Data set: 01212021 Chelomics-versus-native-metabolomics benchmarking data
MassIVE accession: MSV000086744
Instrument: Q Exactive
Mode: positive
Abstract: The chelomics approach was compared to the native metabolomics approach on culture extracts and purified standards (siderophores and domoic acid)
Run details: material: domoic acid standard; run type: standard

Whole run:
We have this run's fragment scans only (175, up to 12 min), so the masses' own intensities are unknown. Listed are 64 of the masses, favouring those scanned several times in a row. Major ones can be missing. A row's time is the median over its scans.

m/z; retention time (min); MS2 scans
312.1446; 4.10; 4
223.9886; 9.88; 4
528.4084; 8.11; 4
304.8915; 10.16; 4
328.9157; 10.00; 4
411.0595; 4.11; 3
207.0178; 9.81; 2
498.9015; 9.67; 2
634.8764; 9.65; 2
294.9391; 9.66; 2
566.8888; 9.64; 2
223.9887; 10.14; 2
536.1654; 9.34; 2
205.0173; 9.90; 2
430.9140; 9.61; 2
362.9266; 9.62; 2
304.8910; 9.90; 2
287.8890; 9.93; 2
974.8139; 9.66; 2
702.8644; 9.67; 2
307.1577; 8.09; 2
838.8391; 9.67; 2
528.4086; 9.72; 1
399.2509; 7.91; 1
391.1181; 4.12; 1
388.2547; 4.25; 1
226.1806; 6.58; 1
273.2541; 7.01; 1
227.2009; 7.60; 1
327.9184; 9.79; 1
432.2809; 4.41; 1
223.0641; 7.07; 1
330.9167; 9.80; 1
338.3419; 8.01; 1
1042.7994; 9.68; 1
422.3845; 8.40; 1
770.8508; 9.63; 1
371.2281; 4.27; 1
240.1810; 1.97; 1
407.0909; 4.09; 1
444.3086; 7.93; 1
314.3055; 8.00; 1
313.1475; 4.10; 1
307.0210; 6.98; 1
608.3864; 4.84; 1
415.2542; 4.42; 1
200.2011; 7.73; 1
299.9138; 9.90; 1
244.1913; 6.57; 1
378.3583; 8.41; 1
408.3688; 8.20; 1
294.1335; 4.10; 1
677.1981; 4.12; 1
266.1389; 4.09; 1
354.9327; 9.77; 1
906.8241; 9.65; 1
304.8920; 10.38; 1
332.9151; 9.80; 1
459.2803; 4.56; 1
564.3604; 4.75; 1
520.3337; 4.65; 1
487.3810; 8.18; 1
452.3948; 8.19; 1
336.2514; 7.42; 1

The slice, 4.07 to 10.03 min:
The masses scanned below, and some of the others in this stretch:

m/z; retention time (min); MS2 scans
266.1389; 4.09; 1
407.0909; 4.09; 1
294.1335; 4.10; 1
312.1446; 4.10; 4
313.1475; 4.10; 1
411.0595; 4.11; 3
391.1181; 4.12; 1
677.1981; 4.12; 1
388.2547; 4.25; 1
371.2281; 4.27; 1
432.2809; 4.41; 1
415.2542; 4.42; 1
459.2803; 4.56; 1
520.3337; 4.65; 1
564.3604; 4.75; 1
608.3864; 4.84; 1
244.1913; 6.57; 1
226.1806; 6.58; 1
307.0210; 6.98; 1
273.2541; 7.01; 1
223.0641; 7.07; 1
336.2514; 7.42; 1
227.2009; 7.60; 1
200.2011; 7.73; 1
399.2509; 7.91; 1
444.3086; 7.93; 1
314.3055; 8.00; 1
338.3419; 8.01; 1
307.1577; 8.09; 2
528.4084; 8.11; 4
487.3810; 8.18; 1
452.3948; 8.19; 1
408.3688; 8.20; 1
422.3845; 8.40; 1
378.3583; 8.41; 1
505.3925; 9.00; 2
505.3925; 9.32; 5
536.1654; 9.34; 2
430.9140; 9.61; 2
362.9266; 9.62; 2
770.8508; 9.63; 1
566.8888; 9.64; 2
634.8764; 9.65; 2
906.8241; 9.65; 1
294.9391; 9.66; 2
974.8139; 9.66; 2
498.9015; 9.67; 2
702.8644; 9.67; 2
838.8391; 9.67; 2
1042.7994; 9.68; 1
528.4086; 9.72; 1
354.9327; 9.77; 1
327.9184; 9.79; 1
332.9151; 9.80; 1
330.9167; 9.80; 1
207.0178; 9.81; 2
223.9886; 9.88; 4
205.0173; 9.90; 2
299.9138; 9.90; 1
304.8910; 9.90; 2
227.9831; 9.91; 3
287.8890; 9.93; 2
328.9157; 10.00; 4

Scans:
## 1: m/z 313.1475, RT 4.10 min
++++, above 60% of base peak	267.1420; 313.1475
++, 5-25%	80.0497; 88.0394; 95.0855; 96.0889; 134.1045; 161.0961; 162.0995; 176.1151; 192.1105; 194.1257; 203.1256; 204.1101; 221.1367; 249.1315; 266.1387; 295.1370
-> Mass differences fit H2O to 295.1370, CH2O2 to 267.1420, CH2O2 + H2O to 249.1315.

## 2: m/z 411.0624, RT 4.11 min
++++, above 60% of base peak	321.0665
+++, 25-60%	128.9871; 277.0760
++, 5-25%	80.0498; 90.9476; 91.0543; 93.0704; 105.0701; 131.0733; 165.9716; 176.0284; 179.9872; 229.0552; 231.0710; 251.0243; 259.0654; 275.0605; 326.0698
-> No confident match or formula.

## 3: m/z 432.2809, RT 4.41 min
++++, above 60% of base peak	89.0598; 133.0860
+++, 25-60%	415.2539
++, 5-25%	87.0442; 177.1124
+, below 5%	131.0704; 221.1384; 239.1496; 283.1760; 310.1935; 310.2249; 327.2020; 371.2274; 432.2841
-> Likely Nonaethylene glycol, OCCOCCOCCOCCOCCOCCOCCOCCOCCO (C18H38O10, [M+NH4]+). Likely class: Organooxygen compounds.
Peak assignments:
- 432.2841 C18H42NO10+ precursor
- 415.2539 C18H39O10+ loss of NH3
- 177.1124 C8H17O4+ (piece *CCOCCOCCOCCO)
- 133.0860 C6H13O3+ (piece *CCOCCOCCO)
- 89.0598 C4H9O2+ (piece *CCOCCO)
- 87.0442 C4H7O2+
Chance of each structure for C18H38O10 [M+NH4]+:
- Nonaethylene glycol, OCCOCCOCCOCCOCCOCCOCCOCCOCCO: 88%
- something else: 12%

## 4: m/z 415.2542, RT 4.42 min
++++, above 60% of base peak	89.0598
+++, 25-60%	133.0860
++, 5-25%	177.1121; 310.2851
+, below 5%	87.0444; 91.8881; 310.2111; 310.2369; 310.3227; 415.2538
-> Appears at about the same time as scan 3, and together they fit one molecule, C18H38O10, as [M+NH4]+ there and [M+H]+ here. C18H38O10, seen as [M+H]+; assigned to Nonaethylene glycol, OCCOCCOCCOCCOCCOCCOCCOCCOCCO. Likely class: Organooxygen compounds.
Peak assignments:
- 415.2538 C18H39O10+ precursor
- 177.1121 C8H17O4+ (piece *CCOCCOCCOCCO)
- 133.0860 C6H13O3+ (piece *CCOCCOCCO)
- 89.0598 C4H9O2+ (piece *CCOCCO)
- 87.0444 C4H7O2+
Chance of each structure for C18H38O10 [M+H]+:
- Nonaethylene glycol, OCCOCCOCCOCCOCCOCCOCCOCCOCCO: 92%
- something else: 8%

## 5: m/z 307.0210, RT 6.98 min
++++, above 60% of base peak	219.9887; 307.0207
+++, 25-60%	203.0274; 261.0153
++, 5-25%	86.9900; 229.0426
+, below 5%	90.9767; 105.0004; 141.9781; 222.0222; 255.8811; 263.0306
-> Tentatively O=C(O)C1CSC(c2csc(-c3ccccc3O)n2)=N1 (C13H10N2O3S2, [M+H]+). Likely class: Carboxylic acids and derivatives.
Peak assignments:
- 307.0207 C13H11N2O3S2+ precursor
- 263.0306 C12H11N2OS2+ loss of CO2
- 261.0153 C12H9N2OS2+ loss of CH2O2
- 229.0426 C12H9N2OS+ loss of CH2O2S
- 219.9887 C10H6NOS2+ loss of C3H5NO2
- 203.0274 C10H7N2OS+
- 141.9781 C5H4NS2+
- 105.0004 C3H5O2S+
- 86.9900 C3H3OS+
Chance of each structure for C13H10N2O3S2 [M+H]+:
- O=C(O)C1CSC(c2csc(-c3ccccc3O)n2)=N1: 55%
- C=COc1ccc2nc(C3=NC(C(=O)O)CS3)sc2c1: 6%
- O=C(O)C1CSC(C=Cc2nc3ccc(O)cc3s2)=N1: 3%
- something else: 36%

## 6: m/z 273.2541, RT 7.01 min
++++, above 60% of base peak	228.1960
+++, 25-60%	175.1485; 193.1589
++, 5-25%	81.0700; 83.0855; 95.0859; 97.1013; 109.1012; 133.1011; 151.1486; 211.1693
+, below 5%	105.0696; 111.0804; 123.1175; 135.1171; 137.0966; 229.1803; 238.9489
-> Mass differences fit C2H7N to 228.1960. Candidate ion formulas, none certain: C15H33N2O2+ 0.10.

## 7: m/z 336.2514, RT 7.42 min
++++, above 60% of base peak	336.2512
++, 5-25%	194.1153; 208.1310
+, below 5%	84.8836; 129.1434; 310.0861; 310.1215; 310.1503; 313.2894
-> Best ion formula, uncertain: C18H35NNaO3+.
Peak assignments:
- 336.2512 C18H35NNaO3+ precursor
- 208.1310 C10H19NNaO2+
- 194.1153 C9H17NNaO2+

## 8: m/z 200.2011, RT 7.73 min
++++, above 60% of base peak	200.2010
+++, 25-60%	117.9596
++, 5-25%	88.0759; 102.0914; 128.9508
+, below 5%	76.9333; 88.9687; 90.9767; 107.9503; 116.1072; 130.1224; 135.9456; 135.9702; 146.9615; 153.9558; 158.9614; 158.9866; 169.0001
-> The ion is C12H26NO+.

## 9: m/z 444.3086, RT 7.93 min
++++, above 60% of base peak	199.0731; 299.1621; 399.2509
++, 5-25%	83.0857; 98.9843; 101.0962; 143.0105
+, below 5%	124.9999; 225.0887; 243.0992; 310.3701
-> Ion C20H47NO7P+, likely [M+NH4]+ of C20H43O7P; structure open.
Peak assignments:
- 399.2509 C18H40O7P+ loss of C2H7N
- 299.1621 C12H28O6P+
- 199.0731 C6H16O5P+
- 143.0105 C2H8O5P+
- 124.9999 C2H6O4P+
- 101.0962 C6H13O+
- 98.9843 H4O4P+
- 83.0857 C6H11+
Chance of each structure for C20H43O7P [M+NH4]+:
- CCCCCCOCCOP(=O)(OCCOCCCC)OCCOCCCC (in silico): 10%
- something else: 90%

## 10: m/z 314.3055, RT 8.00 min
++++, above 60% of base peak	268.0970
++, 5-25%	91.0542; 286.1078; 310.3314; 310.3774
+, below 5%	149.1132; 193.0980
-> Best ion formula, uncertain: C19H40NO2+. The call may need more than this one scan. Much of the strong signal is not assigned to this ion.

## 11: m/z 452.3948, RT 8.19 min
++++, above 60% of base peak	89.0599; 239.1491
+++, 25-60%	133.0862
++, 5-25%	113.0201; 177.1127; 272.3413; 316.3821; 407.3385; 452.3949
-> [M+NH4]+ of C24H50O6; probably CCCCCCCCCCCCCCOCCOCCOCCOCCOCCO or a near isomer. Likely class: Organooxygen compounds.
Peak assignments:
- 452.3949 C24H54NO6+ precursor
- 407.3385 C22H47O6+ loss of C2H7N
- 239.1491 C10H23O6+

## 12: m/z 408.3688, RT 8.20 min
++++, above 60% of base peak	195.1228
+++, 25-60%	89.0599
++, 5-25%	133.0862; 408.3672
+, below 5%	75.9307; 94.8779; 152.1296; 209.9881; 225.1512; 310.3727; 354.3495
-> Ion C22H50NO5+, likely [M+NH4]+ of C22H46O5; structure open. Likely class: Organooxygen compounds.
Peak assignments:
- 408.3672 C22H50NO5+ precursor
- 195.1228 C8H19O5+
Chance of each structure for C22H46O5 [M+NH4]+:
- 2-[2-[2-(2-tetradecoxyethoxy)ethoxy]ethoxy]ethanol, CCCCCCCCCCCCCCOCCOCCOCCOCCO: 30%
- CCCCCCCCCCCCC(C)OCCOCCOCCOCCO (in silico): 3%
- something else: 67%

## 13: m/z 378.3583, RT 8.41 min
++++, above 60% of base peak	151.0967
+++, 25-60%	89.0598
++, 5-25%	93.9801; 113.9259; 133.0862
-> Best ion formula, uncertain: C21H48NO4+.
Peak assignments:
- 151.0967 C6H15O4+
Chance of each structure for C21H44O4 [M+NH4]+:
- 2-[2-(2-pentadecoxyethoxy)ethoxy]ethanol, CCCCCCCCCCCCCCCOCCOCCOCCO: 21%
- something else: 79%

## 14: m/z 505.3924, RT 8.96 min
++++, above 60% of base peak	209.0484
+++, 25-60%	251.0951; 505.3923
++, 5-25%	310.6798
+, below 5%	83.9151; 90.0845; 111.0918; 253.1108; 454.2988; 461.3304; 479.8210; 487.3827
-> Candidate ion formulas, none certain: C30H54N2O2P+ 0.25.

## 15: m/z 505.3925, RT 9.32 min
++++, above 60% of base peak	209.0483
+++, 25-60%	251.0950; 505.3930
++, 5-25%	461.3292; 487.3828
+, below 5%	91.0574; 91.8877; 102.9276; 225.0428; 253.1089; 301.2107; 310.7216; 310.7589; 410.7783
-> Candidate ion formulas, none certain: C28H57O5S+ 0.55. If right, neutral C28H56O5S, [M+H]+. If C28H57O5S+: peaks explained: 487.3828 C28H55O4S+, 461.3292 C25H49O5S+, 251.0950 C10H19O5S+, 209.0483 C7H13O5S+.

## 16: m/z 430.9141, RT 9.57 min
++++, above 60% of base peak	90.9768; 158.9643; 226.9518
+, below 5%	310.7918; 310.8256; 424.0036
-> Reads as salt cluster ion.

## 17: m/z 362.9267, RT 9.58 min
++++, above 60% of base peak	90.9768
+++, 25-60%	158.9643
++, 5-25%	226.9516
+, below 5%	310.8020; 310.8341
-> Reads as salt cluster ion.

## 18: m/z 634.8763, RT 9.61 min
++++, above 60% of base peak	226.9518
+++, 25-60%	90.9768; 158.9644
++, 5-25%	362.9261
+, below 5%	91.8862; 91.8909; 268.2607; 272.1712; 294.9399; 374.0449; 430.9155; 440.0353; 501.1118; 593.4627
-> Reads as salt cluster ion.

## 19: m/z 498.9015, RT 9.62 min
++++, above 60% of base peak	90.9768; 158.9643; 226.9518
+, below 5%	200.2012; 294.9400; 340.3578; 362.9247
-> Reads as salt cluster ion.

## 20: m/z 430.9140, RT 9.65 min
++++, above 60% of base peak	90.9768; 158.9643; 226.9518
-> Reads as salt cluster ion.

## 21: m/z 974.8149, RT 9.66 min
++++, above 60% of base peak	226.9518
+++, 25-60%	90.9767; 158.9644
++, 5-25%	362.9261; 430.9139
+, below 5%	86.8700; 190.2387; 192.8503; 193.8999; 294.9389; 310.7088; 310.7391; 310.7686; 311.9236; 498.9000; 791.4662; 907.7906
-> Reads as salt cluster ion.

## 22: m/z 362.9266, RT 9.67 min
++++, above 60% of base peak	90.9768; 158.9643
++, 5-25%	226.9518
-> Reads as salt cluster ion.

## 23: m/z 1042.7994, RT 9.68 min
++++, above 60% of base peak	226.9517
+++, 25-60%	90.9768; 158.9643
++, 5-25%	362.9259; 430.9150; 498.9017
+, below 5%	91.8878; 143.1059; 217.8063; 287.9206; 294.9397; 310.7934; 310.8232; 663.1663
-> Reads as salt cluster ion.

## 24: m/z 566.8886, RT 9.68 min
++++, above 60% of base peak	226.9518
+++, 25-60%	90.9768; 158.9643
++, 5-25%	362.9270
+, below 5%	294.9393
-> Reads as salt cluster ion.

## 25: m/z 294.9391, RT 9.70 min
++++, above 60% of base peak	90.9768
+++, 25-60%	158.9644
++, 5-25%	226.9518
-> Reads as salt cluster ion.

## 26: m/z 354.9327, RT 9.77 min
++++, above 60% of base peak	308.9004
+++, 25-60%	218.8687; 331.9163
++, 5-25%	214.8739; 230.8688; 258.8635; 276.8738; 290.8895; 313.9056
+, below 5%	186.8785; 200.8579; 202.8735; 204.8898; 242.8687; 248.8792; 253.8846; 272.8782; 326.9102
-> Reads as inorganic or metal-containing ion.

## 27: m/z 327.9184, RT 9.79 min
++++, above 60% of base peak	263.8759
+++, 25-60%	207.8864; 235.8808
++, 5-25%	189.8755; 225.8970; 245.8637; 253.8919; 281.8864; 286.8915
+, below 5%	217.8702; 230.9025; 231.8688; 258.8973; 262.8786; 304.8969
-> Reads as inorganic or metal-containing ion.

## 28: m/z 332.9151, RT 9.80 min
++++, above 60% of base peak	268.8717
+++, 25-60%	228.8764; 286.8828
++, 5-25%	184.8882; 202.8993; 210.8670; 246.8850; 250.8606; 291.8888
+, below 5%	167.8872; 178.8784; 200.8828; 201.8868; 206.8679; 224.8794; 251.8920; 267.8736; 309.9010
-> Reads as inorganic or metal-containing ion.

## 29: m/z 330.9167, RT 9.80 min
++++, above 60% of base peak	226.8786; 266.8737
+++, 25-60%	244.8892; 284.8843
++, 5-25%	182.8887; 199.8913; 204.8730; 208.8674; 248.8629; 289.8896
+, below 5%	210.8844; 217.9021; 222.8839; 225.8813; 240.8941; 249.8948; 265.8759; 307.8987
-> Reads as inorganic or metal-containing ion.

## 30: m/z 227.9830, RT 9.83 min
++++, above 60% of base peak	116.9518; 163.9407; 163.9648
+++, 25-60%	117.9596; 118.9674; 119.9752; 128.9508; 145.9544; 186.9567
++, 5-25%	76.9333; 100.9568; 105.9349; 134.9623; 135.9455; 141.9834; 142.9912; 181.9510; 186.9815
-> Reads as inorganic or metal-containing ion.

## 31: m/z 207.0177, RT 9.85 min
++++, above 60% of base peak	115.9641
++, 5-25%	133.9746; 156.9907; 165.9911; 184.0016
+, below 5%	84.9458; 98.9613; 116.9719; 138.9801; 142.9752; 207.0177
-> Reads as inorganic or metal-containing ion.

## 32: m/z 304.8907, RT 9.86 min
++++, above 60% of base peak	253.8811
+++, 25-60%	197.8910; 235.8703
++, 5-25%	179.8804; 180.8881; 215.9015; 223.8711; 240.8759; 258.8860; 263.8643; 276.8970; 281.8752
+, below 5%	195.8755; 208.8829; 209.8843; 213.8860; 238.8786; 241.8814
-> Reads as inorganic or metal-containing ion.

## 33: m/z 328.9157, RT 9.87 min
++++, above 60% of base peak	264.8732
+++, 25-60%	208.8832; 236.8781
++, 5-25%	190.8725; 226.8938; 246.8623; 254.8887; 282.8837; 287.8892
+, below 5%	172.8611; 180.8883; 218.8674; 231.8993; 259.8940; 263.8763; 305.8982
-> Reads as inorganic or metal-containing ion.

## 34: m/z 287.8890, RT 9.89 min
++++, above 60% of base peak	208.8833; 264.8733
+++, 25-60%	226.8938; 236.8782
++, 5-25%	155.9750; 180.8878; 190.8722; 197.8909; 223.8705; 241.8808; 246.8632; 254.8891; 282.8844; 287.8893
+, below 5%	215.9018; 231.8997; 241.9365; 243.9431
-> Reads as inorganic or metal-containing ion.

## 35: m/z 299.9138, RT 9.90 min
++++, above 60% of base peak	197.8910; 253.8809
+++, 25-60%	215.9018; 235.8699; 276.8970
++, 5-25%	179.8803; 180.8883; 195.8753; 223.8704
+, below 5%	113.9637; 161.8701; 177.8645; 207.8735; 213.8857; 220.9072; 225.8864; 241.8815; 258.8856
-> Reads as inorganic or metal-containing ion.

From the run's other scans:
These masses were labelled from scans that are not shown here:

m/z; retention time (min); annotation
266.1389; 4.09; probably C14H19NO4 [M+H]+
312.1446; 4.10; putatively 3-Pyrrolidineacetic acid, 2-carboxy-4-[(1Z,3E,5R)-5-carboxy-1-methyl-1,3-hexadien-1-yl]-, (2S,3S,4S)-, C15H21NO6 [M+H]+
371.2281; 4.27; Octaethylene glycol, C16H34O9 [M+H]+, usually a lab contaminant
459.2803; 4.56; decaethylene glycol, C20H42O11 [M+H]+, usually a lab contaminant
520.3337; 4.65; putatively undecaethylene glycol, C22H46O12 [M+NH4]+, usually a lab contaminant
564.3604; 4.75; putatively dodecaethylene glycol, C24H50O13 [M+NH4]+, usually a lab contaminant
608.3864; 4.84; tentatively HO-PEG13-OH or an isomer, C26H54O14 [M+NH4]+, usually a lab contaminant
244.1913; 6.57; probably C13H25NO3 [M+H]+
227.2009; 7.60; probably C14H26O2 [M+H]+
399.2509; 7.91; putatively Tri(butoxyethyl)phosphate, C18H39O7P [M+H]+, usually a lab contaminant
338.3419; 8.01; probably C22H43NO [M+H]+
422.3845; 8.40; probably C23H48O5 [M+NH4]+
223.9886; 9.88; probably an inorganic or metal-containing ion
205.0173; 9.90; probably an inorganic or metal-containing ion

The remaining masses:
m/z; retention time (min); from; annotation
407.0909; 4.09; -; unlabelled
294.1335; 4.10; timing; probably [M+H-H2O]+ of the molecule that gives 312.1446 (C15H21NO6)
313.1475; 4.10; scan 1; unlabelled
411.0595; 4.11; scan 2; unlabelled
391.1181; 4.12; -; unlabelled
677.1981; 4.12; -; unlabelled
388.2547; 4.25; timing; probably [M+NH4]+ of the molecule that gives 371.2281 (Octaethylene glycol), usually a lab contaminant
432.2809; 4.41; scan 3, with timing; probably [M+NH4]+ of the molecule that gives 415.2542 (Nonaethylene glycol), usually a lab contaminant
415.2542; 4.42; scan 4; Nonaethylene glycol, C18H38O10 [M+H]+, usually a lab contaminant
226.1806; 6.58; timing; probably [M+H-H2O]+ of the molecule that gives 244.1913 (C13H25NO3)
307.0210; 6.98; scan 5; tentatively O=C(O)C1CSC(c2csc(-c3ccccc3O)n2)=N1, C13H10N2O3S2 [M+H]+
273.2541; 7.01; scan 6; unlabelled
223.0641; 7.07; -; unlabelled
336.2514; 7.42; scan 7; tentatively C18H35NNaO3+
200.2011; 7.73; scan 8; probably C12H26NO+
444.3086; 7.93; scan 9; probably C20H43O7P [M+NH4]+
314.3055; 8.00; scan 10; tentatively C19H40NO2+ (the spectrum may be mixed)
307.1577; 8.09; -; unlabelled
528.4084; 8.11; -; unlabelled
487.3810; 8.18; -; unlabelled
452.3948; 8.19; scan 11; likely CCCCCCCCCCCCCCOCCOCCOCCOCCOCCO or an isomer, C24H50O6 [M+NH4]+, usually a lab contaminant
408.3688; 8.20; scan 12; probably C22H46O5 [M+NH4]+
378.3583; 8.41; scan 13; tentatively C21H48NO4+
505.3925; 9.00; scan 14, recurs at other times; unlabelled (perhaps background, or a peak's tail)
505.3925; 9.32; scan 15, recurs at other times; unlabelled (perhaps background, or a peak's tail)
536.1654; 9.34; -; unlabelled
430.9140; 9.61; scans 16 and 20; probably a salt cluster ion
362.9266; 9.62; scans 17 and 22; probably a salt cluster ion
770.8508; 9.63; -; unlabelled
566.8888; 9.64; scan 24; probably a salt cluster ion
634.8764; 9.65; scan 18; probably a salt cluster ion
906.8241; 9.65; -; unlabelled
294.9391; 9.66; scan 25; probably a salt cluster ion
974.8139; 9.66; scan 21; probably a salt cluster ion
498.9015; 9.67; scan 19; probably a salt cluster ion
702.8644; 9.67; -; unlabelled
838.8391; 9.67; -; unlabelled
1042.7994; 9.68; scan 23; probably a salt cluster ion
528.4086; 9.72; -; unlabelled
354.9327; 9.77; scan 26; probably an inorganic or metal-containing ion
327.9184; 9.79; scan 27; probably an inorganic or metal-containing ion
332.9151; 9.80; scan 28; probably an inorganic or metal-containing ion
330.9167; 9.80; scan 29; probably an inorganic or metal-containing ion
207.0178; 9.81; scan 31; probably an inorganic or metal-containing ion
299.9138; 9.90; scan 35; probably an inorganic or metal-containing ion
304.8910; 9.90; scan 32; probably an inorganic or metal-containing ion
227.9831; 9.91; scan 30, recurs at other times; probably an inorganic or metal-containing ion (perhaps background, or a peak's tail)
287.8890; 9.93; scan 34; probably an inorganic or metal-containing ion
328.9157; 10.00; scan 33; probably an inorganic or metal-containing ion

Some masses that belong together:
- At 4.10 min, 2 masses probably come from one molecule, putatively 3-Pyrrolidineacetic acid, 2-carboxy-4-[(1Z,3E,5R)-5-carboxy-1-methyl-1,3-hexadien-1-yl]-, (2S,3S,4S)- (C15H21NO6): 312.1446 [M+H]+ and 294.1335 [M+H-H2O]+.
- At 4.27 min, 2 masses probably come from one molecule, Octaethylene glycol (C16H34O9), usually a lab contaminant: 371.2281 [M+H]+ and 388.2547 [M+NH4]+.
- At 4.42 min, 2 masses probably come from one molecule, Nonaethylene glycol (C18H38O10), usually a lab contaminant: 415.2542 [M+H]+ and 432.2809 [M+NH4]+.
- At 6.57 min, 2 masses probably come from one molecule, C13H25NO3: 244.1913 [M+H]+ and 226.1806 [M+H-H2O]+.